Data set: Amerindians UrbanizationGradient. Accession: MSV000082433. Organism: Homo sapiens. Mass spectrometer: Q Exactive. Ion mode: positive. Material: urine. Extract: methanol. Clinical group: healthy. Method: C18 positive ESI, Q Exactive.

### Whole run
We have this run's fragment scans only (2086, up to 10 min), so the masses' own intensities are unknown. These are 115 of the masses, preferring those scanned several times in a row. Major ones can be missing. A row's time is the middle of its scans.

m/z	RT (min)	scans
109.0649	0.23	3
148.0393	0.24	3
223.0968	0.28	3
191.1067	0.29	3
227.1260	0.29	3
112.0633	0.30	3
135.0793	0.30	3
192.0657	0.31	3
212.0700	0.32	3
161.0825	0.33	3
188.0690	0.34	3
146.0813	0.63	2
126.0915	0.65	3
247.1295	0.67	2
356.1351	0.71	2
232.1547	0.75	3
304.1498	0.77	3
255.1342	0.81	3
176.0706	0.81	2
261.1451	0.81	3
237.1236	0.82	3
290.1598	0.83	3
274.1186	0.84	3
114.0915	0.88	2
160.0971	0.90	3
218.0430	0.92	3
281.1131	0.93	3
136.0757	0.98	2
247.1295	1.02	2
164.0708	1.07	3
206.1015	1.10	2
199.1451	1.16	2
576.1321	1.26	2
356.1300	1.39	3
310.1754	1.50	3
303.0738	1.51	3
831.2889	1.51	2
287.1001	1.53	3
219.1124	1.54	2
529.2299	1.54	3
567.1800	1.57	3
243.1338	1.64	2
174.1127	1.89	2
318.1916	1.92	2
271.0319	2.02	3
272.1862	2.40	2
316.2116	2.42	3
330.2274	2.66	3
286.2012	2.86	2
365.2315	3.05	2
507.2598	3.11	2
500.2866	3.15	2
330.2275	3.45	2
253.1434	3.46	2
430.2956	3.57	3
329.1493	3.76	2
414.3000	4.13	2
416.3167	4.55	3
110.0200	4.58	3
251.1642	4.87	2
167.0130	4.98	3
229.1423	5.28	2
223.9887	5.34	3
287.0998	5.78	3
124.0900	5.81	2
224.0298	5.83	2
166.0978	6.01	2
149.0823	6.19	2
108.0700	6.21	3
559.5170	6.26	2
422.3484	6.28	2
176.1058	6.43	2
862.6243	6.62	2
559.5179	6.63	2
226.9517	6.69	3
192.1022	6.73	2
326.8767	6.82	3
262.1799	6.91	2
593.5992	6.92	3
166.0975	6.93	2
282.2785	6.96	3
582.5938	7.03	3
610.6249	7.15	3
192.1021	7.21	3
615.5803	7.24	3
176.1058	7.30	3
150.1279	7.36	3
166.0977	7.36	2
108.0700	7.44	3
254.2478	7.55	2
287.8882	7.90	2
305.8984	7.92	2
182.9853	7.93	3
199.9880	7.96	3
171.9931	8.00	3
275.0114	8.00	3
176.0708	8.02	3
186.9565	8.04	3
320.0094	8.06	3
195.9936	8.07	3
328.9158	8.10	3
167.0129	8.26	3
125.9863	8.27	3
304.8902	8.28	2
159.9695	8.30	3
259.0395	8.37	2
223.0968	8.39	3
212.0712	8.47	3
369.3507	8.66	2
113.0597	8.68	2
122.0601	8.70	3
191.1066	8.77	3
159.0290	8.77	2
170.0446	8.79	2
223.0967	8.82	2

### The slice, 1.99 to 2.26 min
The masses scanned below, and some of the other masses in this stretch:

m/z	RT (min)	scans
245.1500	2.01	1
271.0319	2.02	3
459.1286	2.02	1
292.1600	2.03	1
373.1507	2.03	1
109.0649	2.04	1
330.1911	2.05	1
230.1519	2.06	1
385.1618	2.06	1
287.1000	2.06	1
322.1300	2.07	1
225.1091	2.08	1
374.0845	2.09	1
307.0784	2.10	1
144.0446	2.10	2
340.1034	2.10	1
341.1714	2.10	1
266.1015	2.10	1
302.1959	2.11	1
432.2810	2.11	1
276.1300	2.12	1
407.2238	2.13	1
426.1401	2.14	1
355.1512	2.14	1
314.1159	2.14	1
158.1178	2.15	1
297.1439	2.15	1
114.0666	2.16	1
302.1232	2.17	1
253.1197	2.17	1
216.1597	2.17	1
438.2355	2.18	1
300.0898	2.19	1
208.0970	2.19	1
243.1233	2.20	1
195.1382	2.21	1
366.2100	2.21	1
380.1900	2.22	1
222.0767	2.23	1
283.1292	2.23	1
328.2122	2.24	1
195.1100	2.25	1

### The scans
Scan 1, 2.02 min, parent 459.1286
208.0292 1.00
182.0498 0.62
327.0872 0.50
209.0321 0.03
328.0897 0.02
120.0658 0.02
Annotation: [M+H]+ of C16H22N6O8S, probably CSc1nc(NC(=O)NC(C(=O)O)C(C)O)c2ncn(C3OC(CO)C(O)C3O)c2n1. Class: Purine nucleosides.
Peak assignments:
  327.0872 C11H15N6O4S+ (C5H8O4 lost)
  208.0292 C7H6N5OS+
  182.0498 C6H8N5S+
Possible structures for C16H22N6O8S [M+H]+ (probability):
  CSc1nc(NC(=O)NC(C(=O)O)C(C)O)c2ncn(C3OC(CO)C(O)C3O)c2n1 0.74
  other 0.26

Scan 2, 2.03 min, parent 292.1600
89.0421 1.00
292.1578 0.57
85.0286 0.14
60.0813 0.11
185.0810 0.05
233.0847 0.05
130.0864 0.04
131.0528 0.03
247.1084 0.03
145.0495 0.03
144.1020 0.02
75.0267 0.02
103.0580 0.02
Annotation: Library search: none. Formula: undetermined. Fragments with one fitting formula: 85.0286 C4H5O2+, 60.0813 C3H10N+.

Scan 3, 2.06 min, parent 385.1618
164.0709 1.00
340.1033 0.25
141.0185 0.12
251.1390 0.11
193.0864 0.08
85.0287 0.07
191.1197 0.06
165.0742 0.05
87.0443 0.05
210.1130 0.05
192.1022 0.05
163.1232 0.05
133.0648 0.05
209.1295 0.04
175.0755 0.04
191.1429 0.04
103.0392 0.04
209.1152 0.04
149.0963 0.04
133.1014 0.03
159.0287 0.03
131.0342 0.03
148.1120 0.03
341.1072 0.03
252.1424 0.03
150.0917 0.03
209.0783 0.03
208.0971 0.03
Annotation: Ion formula probably C17H25N2O8+.
Peak assignments:
  340.1033 C15H18NO8+ (C2H7N lost)
  251.1390 C13H19N2O3+ (C4H6O5 lost)
  210.1130 C11H16NO3+ (C6H9NO5 lost)
  209.1295 C11H17N2O2+ (C6H8O6 lost)
  193.0864 C11H13O3+ (C6H12N2O5 lost)
  192.1022 C11H14NO2+ (C6H11NO6 lost)
  191.1429 C13H19O+ (C4H6N2O7 lost)
  175.0755 C11H11O2+
  164.0709 C9H10NO2+
  163.1232 C10H15N2+
  141.0185 C6H5O4+
  133.0648 C9H9O+
  103.0392 C4H7O3+
  87.0443 C4H7O2+
  85.0287 C4H5O2+

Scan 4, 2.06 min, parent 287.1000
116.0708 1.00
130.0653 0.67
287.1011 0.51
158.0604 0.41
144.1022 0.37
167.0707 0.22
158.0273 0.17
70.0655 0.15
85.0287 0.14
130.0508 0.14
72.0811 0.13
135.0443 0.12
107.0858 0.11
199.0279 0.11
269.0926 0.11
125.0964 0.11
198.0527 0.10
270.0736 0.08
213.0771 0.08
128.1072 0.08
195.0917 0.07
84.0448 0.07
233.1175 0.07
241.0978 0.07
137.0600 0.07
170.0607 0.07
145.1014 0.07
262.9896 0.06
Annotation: Ion formula probably C13H16N2NaO4+. A better scan would help confirm this.
Peak assignments:
  287.1011 C13H16N2NaO4+ (precursor)
  270.0736 C13H13NNaO4+ (NH3 lost)
  198.0527 C10H9NNaO2+ (C3H7NO2 lost)
  195.0917 C13H11N2+
  170.0607 C11H8NO+
  167.0707 C9H11O3+ (C4H5N2NaO lost)
  158.0604 C10H8NO+ (C3H8NNaO3 lost)
  145.1014 C11H13+ (C2H3N2NaO4 lost)
  144.1022 C7H14NO2+ (C6H2NNaO2 lost)
  137.0600 C8H9O2+ (C5H7N2NaO2 lost)
  135.0443 C8H7O2+ (C5H9N2NaO2 lost)
  130.0653 C9H8N+ (C4H8NNaO4 lost)
  130.0508 C5H8NO3+ (C8H8NNaO lost)
  128.1072 C7H14NO+ (C6H2NNaO3 lost)
  125.0964 C8H13O+ (C5H3N2NaO3 lost)
  116.0708 C5H10NO2+ (C8H6NNaO2 lost)
  107.0858 C8H11+ (C5H5N2NaO4 lost)
  85.0287 C4H5O2+
  84.0448 C4H6NO+
  72.0811 C4H10N+
  70.0655 C4H8N+
Possible structures for C13H16N2O4 [M+Na]+ (probability):
  Phenylacetylglutamine, NC(=O)CCC(NC(=O)Cc1ccccc1)C(=O)O 0.22
  other 0.78

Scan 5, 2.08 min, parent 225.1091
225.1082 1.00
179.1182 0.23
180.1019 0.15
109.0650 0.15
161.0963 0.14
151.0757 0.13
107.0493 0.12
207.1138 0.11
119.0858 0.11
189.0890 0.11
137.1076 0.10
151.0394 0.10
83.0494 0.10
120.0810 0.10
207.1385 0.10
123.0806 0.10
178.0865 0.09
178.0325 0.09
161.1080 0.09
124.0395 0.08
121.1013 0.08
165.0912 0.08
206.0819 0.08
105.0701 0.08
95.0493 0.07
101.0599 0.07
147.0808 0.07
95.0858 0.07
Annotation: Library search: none. Formula: undetermined. Neutral losses: 2 H2O to 189.0890. Fragments with one fitting formula: 95.0858 C7H11+, 83.0494 C5H7O+.

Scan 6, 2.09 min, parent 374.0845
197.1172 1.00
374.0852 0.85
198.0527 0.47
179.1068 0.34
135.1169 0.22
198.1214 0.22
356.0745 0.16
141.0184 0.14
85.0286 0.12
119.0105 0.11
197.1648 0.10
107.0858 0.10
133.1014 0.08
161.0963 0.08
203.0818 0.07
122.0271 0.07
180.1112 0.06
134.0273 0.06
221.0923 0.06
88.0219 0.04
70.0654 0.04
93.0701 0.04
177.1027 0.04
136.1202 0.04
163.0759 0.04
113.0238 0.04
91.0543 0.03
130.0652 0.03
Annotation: Ion formula probably C16H17NNaO8+. Another ion of the same compound would help confirm this.
Peak assignments:
  374.0852 C16H17NNaO8+ (precursor)
  356.0745 C16H15NNaO7+ (H2O lost)
  198.0527 C10H9NNaO2+ (C6H8O6 lost)
  179.1068 C11H15O2+ (C5H2NNaO6 lost)
  161.0963 C11H13O+
  141.0184 C6H5O4+
  135.1169 C10H15+
  133.1014 C10H13+
  119.0105 C5H4NaO2+
  107.0858 C8H11+
  93.0701 C7H9+
  85.0286 C4H5O2+
  70.0654 C4H8N+

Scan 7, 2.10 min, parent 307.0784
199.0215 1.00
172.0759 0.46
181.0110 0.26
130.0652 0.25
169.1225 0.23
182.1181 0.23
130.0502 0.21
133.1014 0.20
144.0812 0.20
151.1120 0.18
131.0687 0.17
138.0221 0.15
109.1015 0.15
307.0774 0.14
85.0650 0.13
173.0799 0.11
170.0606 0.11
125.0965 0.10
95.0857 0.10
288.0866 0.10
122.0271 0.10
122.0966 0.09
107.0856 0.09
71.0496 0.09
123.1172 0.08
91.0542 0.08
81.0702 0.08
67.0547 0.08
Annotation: Ion formula probably C13H16NaO7+. Another ion of the same compound would help confirm this.

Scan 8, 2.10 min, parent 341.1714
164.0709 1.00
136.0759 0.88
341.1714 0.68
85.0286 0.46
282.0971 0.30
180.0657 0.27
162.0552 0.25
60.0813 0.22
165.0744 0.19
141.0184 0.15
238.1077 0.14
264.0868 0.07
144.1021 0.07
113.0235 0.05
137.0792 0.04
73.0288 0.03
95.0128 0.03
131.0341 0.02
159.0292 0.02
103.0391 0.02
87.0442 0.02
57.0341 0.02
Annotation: Ion formula probably C16H25N2O6+.
Peak assignments:
  341.1714 C16H25N2O6+ (precursor)
  282.0971 C13H16NO6+ (C3H9N lost)
  264.0868 C13H14NO5+
  238.1077 C12H16NO4+ (C4H9NO2 lost)
  180.0657 C9H10NO3+ (C7H15NO3 lost)
  164.0709 C9H10NO2+ (C7H15NO4 lost)
  162.0552 C9H8NO2+ (C7H17NO4 lost)
  144.1021 C7H14NO2+ (C9H11NO4 lost)
  141.0184 C6H5O4+
  136.0759 C8H10NO+
  113.0235 C5H5O3+
  85.0286 C4H5O2+
  60.0813 C3H10N+

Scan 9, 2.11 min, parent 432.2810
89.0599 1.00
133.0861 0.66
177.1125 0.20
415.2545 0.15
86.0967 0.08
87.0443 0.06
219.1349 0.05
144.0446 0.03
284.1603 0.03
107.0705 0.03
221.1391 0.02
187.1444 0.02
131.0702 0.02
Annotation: [M+NH4]+ of C18H38O10, probably Nonaethylene glycol, OCCOCCOCCOCCOCCOCCOCCOCCOCCO.
Peak assignments:
  415.2545 C18H39O10+ (NH3 lost)
  177.1125 C8H17O4+
  133.0861 C6H13O3+
  89.0599 C4H9O2+
  87.0443 C4H7O2+
Possible structures for C18H38O10 [M+NH4]+ (probability):
  Nonaethylene glycol, OCCOCCOCCOCCOCCOCCOCCOCCOCCO 0.79
  other 0.21

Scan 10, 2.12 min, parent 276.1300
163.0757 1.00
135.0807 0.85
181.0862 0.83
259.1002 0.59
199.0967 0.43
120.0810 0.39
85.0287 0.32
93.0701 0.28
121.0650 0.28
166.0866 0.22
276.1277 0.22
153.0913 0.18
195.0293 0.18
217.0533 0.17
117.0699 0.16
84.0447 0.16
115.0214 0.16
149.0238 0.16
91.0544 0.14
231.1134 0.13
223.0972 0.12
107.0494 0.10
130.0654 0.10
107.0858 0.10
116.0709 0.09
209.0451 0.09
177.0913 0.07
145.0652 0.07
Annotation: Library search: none. Formula: undetermined. Fragments with one fitting formula: 117.0699 C9H9+.

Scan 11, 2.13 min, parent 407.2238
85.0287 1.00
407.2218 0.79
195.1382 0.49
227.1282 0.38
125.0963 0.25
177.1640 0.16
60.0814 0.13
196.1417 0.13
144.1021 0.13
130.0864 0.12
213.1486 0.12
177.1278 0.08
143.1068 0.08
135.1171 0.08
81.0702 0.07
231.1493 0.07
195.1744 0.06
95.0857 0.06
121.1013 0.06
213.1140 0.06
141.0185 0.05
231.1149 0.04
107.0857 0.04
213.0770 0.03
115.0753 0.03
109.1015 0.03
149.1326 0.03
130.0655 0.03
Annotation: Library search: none. Formula: undetermined. Fragments with one fitting formula: 135.1171 C10H15+, 121.1013 C9H13+, 95.0857 C7H11+, 85.0287 C4H5O2+, 81.0702 C6H9+, 60.0814 C3H10N+. Commonly read as 85.0287 (the acylcarnitine marker), though other structures fit.

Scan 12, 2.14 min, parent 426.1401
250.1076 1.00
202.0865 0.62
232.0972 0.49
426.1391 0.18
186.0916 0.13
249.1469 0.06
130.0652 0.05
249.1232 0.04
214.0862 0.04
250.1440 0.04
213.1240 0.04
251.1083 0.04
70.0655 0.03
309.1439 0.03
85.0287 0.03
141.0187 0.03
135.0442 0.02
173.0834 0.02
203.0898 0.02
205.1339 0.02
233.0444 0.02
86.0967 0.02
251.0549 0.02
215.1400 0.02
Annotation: C19H24NO10+; most likely C19H23NO10 as [M+H]+. No structure assigned.
Peak assignments:
  426.1391 C19H24NO10+ (precursor)
  250.1440 C14H20NO3+ (C5H4O7 lost)
  250.1076 C13H16NO4+ (C6H8O6 lost)
  232.0972 C13H14NO3+ (C6H10O7 lost)
  214.0862 C13H12NO2+
  202.0865 C12H12NO2+
  186.0916 C12H12NO+
  130.0652 C9H8N+

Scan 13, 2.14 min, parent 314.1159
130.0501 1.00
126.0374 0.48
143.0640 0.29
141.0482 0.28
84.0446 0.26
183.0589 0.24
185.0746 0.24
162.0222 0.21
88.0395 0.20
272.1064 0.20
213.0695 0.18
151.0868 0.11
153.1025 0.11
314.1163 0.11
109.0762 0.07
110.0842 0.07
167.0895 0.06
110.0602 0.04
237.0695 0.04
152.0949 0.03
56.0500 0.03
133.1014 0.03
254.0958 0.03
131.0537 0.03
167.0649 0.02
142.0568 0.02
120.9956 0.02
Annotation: C13H20N3O4S+; most likely C13H19N3O4S as [M+H]+. No structure assigned.
Peak assignments:
  314.1163 C13H20N3O4S+ (precursor)
  272.1064 C11H18N3O3S+ (C2H2O lost)
  213.0695 C9H13N2O2S+ (C4H7NO2 lost)
  185.0746 C8H13N2OS+ (C5H7NO3 lost)
  183.0589 C8H11N2OS+ (C5H9NO3 lost)
  167.0895 C10H15S+ (C3H5N3O4 lost)
  162.0222 C5H8NO3S+ (C8H12N2O lost)
  153.1025 C8H13N2O+ (C5H7NO3S lost)
  151.0868 C8H11N2O+ (C5H9NO3S lost)
  143.0640 C6H11N2S+ (C7H9NO4 lost)
  141.0482 C6H9N2S+ (C7H11NO4 lost)
  130.0501 C5H8NO3+ (C8H12N2OS lost)
  126.0374 C6H8NS+ (C7H12N2O4 lost)
  110.0602 C6H8NO+
  109.0762 C6H9N2+
  88.0395 C3H6NO2+
  84.0446 C4H6NO+

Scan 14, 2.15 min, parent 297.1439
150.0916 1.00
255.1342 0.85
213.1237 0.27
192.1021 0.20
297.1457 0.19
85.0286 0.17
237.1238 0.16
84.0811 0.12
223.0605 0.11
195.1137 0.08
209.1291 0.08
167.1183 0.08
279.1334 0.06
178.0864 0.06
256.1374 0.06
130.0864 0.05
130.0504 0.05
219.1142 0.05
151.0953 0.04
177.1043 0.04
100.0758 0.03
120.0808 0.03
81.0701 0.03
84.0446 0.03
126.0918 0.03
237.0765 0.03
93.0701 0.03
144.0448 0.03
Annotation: Ion formula probably C14H21N2O5+.
Peak assignments:
  297.1457 C14H21N2O5+ (precursor)
  279.1334 C14H19N2O4+ (H2O lost)
  255.1342 C12H19N2O4+ (C2H2O lost)
  237.1238 C12H17N2O3+ (C2H4O2 lost)
  223.0605 C11H11O5+ (C3H10N2 lost)
  219.1142 C12H15N2O2+ (C2H6O3 lost)
  213.1237 C10H17N2O3+ (C4H4O2 lost)
  209.1291 C11H17N2O2+ (C3H4O3 lost)
  195.1137 C10H15N2O2+ (C4H6O3 lost)
  192.1021 C11H14NO2+ (C3H7NO3 lost)
  178.0864 C10H12NO2+ (C4H9NO3 lost)
  167.1183 C9H15N2O+ (C5H6O4 lost)
  150.0916 C9H12NO+ (C5H9NO4 lost)
  130.0864 C6H12NO2+ (C8H9NO3 lost)
  130.0504 C5H8NO3+ (C9H13NO2 lost)
  85.0286 C4H5O2+
  84.0811 C5H10N+

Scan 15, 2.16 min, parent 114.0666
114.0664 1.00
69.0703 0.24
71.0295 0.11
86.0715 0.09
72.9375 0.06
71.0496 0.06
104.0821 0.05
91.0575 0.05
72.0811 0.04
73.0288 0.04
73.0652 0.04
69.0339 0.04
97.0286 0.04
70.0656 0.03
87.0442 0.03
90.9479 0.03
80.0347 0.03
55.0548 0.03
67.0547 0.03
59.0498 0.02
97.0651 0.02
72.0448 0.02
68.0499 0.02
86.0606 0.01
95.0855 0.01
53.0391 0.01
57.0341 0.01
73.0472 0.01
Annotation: Composition C4H8N3O+; not identified further. May be an in-source fragment.

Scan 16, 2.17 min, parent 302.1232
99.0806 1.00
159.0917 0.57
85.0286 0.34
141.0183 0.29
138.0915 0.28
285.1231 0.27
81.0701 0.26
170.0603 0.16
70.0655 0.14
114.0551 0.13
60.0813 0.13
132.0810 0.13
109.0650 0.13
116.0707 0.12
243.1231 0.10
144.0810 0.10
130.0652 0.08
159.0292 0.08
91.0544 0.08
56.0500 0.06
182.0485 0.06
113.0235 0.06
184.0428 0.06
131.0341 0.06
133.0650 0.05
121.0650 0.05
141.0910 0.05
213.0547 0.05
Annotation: Ion formula probably C13H20NO7+.
Peak assignments:
  243.1231 C12H19O5+ (CHNO2 lost)
  213.0547 C13H9O3+
  170.0603 C11H8NO+
  159.0292 C6H7O5+ (C7H13NO2 lost)
  141.0910 C8H13O2+ (C5H7NO5 lost)
  141.0183 C6H5O4+ (C7H15NO3 lost)
  133.0650 C9H9O+ (C4H11NO6 lost)
  131.0341 C5H7O4+ (C8H13NO3 lost)
  121.0650 C8H9O+ (C5H11NO6 lost)
  113.0235 C5H5O3+ (C8H15NO4 lost)
  109.0650 C7H9O+ (C6H11NO6 lost)
  99.0806 C6H11O+
  91.0544 C7H7+
  85.0286 C4H5O2+
  81.0701 C6H9+

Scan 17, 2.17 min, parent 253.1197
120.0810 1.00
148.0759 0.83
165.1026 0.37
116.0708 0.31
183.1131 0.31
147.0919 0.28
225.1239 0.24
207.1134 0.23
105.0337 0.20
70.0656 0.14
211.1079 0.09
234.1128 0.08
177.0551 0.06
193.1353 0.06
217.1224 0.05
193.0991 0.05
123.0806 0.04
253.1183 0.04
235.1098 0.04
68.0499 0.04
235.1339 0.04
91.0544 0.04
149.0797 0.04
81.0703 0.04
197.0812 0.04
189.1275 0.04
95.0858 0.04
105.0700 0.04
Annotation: C12H17N2O4+; most likely C12H16N2O4 as [M+H]+. No structure assigned.
Peak assignments:
  253.1183 C12H17N2O4+ (precursor)
  225.1239 C11H17N2O3+ (CO lost)
  211.1079 C10H15N2O3+ (C2H2O lost)
  207.1134 C11H15N2O2+ (CH2O2 lost)
  183.1131 C9H15N2O2+ (C3H2O2 lost)
  177.0551 C10H9O3+ (C2H8N2O lost)
  165.1026 C9H13N2O+ (C3H4O3 lost)
  148.0759 C9H10NO+ (C3H7NO3 lost)
  147.0919 C9H11N2+ (C3H6O4 lost)
  123.0806 C8H11O+ (C4H6N2O3 lost)
  120.0810 C8H10N+ (C4H7NO4 lost)
  116.0708 C5H10NO2+ (C7H7NO2 lost)
  105.0337 C7H5O+ (C5H12N2O3 lost)
  70.0656 C4H8N+ (C8H9NO4 lost)
  68.0499 C4H6N+ (C8H11NO4 lost)
Possible structures for C12H16N2O4 [M+H]+ (probability):
  CC(=O)NC(CCCn1cccc1C=O)C(=O)O (in silico) 0.17
  other 0.83

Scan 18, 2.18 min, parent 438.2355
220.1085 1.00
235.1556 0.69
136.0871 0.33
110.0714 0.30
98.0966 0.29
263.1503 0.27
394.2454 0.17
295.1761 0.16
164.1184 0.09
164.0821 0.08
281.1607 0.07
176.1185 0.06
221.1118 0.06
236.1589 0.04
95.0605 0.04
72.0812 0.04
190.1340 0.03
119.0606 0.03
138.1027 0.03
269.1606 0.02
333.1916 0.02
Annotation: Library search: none. Formula: undetermined. Neutral losses: CO2 to 394.2454, C8H13NO5 to 235.1556. Fragments with one fitting formula: 98.0966 C6H12N+.

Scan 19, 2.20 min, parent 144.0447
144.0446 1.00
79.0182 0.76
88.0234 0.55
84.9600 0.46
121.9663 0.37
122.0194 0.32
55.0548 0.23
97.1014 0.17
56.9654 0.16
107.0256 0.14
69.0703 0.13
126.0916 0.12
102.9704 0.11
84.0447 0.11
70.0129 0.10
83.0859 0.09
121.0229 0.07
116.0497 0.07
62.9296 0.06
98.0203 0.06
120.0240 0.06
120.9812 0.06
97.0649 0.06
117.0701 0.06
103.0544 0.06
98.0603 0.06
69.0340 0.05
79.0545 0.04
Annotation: Ion formula probably C9H6NO+. Some main peaks are unassigned, so the spectrum may be mixed.

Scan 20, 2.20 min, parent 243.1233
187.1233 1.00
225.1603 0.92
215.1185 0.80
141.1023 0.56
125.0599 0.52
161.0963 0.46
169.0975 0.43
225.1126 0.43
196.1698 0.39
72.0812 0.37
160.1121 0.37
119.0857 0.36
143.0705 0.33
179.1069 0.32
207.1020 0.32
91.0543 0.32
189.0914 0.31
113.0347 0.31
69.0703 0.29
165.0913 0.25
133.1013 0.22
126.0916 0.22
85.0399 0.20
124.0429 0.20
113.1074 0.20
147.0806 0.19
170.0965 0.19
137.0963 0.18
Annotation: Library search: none. Formula: undetermined. Neutral losses: H2O to 225.1126, 2 H2O to 207.1020, 3 H2O to 189.0914, CH2O2 + H2O to 179.1069. Fragments with one fitting formula: 170.0965 C12H12N+, 160.1121 C11H14N+, 133.1013 C10H13+, 119.0857 C9H11+, 113.1074 C6H13N2+, 91.0543 C7H7+, 85.0399 C3H5N2O+, 72.0812 C4H10N+, 69.0703 C5H9+. Commonly read as 91.0543 (benzyl or tropylium), though other structures fit.

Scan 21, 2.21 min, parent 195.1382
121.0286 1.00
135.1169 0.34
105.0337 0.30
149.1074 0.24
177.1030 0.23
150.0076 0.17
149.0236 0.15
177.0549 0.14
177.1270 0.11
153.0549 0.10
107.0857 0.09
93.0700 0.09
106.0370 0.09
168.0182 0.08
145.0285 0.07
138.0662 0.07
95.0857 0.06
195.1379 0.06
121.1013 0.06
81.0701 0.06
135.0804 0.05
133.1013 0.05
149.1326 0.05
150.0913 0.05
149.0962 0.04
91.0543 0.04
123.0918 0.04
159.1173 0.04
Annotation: C12H19O2+; most likely C12H18O2 as [M+H]+. No structure assigned. Some main peaks are unassigned, so the spectrum may be mixed.

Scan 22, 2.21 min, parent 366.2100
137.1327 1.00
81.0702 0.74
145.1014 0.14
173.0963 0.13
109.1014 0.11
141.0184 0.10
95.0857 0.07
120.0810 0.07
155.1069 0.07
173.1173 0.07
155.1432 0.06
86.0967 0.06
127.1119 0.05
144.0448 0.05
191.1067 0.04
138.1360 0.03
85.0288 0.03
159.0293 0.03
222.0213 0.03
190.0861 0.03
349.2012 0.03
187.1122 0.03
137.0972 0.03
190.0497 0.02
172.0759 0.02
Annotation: Ion formula probably C16H32NO8+. A better scan would help confirm this.
Peak assignments:
  173.1173 C9H17O3+ (C7H15NO5 lost)
  173.0963 C12H13O+
  155.1432 C10H19O+
  155.1069 C9H15O2+
  145.1014 C11H13+
  141.0184 C6H5O4+
  137.1327 C10H17+
  127.1119 C8H15O+
  109.1014 C8H13+
  95.0857 C7H11+
  81.0702 C6H9+

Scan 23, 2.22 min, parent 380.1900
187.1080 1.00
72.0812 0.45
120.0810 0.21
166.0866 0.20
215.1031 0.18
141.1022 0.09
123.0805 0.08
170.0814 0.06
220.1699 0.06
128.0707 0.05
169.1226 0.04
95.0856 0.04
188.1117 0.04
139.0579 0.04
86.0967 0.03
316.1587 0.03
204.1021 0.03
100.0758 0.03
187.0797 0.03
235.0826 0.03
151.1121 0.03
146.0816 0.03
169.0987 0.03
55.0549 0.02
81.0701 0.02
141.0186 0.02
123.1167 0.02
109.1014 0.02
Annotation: Ion formula probably C16H30NO9+. A better scan would help confirm this. Some main peaks are unassigned, so the spectrum may be mixed.

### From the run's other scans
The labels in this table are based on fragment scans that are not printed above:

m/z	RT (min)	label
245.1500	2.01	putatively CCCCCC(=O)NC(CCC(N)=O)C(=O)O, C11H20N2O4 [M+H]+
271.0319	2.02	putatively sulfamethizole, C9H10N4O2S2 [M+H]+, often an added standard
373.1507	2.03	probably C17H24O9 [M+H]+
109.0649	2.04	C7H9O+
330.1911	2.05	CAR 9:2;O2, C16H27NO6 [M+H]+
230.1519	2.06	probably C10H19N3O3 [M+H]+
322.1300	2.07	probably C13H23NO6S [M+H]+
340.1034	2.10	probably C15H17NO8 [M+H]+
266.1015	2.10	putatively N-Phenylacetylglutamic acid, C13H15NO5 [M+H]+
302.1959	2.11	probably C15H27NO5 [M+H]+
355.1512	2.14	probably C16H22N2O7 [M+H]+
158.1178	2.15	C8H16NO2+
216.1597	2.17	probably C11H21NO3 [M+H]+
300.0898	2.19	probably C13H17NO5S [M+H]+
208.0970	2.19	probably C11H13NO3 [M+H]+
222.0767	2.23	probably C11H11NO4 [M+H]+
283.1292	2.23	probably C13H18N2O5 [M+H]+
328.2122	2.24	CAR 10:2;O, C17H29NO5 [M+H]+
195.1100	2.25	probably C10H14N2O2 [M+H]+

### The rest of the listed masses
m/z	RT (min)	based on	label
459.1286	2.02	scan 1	likely CSc1nc(NC(=O)NC(C(=O)O)C(C)O)c2ncn(C3OC(CO)C(O)C3O)c2n1, C16H22N6O8S [M+H]+
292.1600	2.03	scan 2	unassigned
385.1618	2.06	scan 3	tentatively C17H25N2O8+
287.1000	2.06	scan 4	tentatively C13H16N2NaO4+
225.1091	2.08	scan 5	unassigned
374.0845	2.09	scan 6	tentatively C16H17NNaO8+
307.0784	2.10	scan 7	tentatively C13H16NaO7+
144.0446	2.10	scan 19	tentatively C9H6NO+ (the spectrum may be mixed)
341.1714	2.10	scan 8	tentatively C16H25N2O6+
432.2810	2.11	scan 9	likely Nonaethylene glycol, C18H38O10 [M+NH4]+, usually a lab contaminant
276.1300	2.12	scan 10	unassigned
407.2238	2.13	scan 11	unassigned
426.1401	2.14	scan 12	probably C19H23NO10 [M+H]+
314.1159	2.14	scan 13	probably C13H19N3O4S [M+H]+
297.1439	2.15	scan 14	tentatively C14H21N2O5+
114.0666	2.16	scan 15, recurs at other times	probably C4H8N3O+ (perhaps background, or a peak's tail)
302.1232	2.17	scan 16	tentatively C13H20NO7+
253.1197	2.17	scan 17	probably C12H16N2O4 [M+H]+
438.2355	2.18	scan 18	unassigned
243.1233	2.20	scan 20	unassigned
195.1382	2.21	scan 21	probably C12H18O2 [M+H]+ (the spectrum may be mixed)
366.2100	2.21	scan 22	tentatively C16H32NO8+
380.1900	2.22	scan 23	tentatively C16H30NO9+ (the spectrum may be mixed)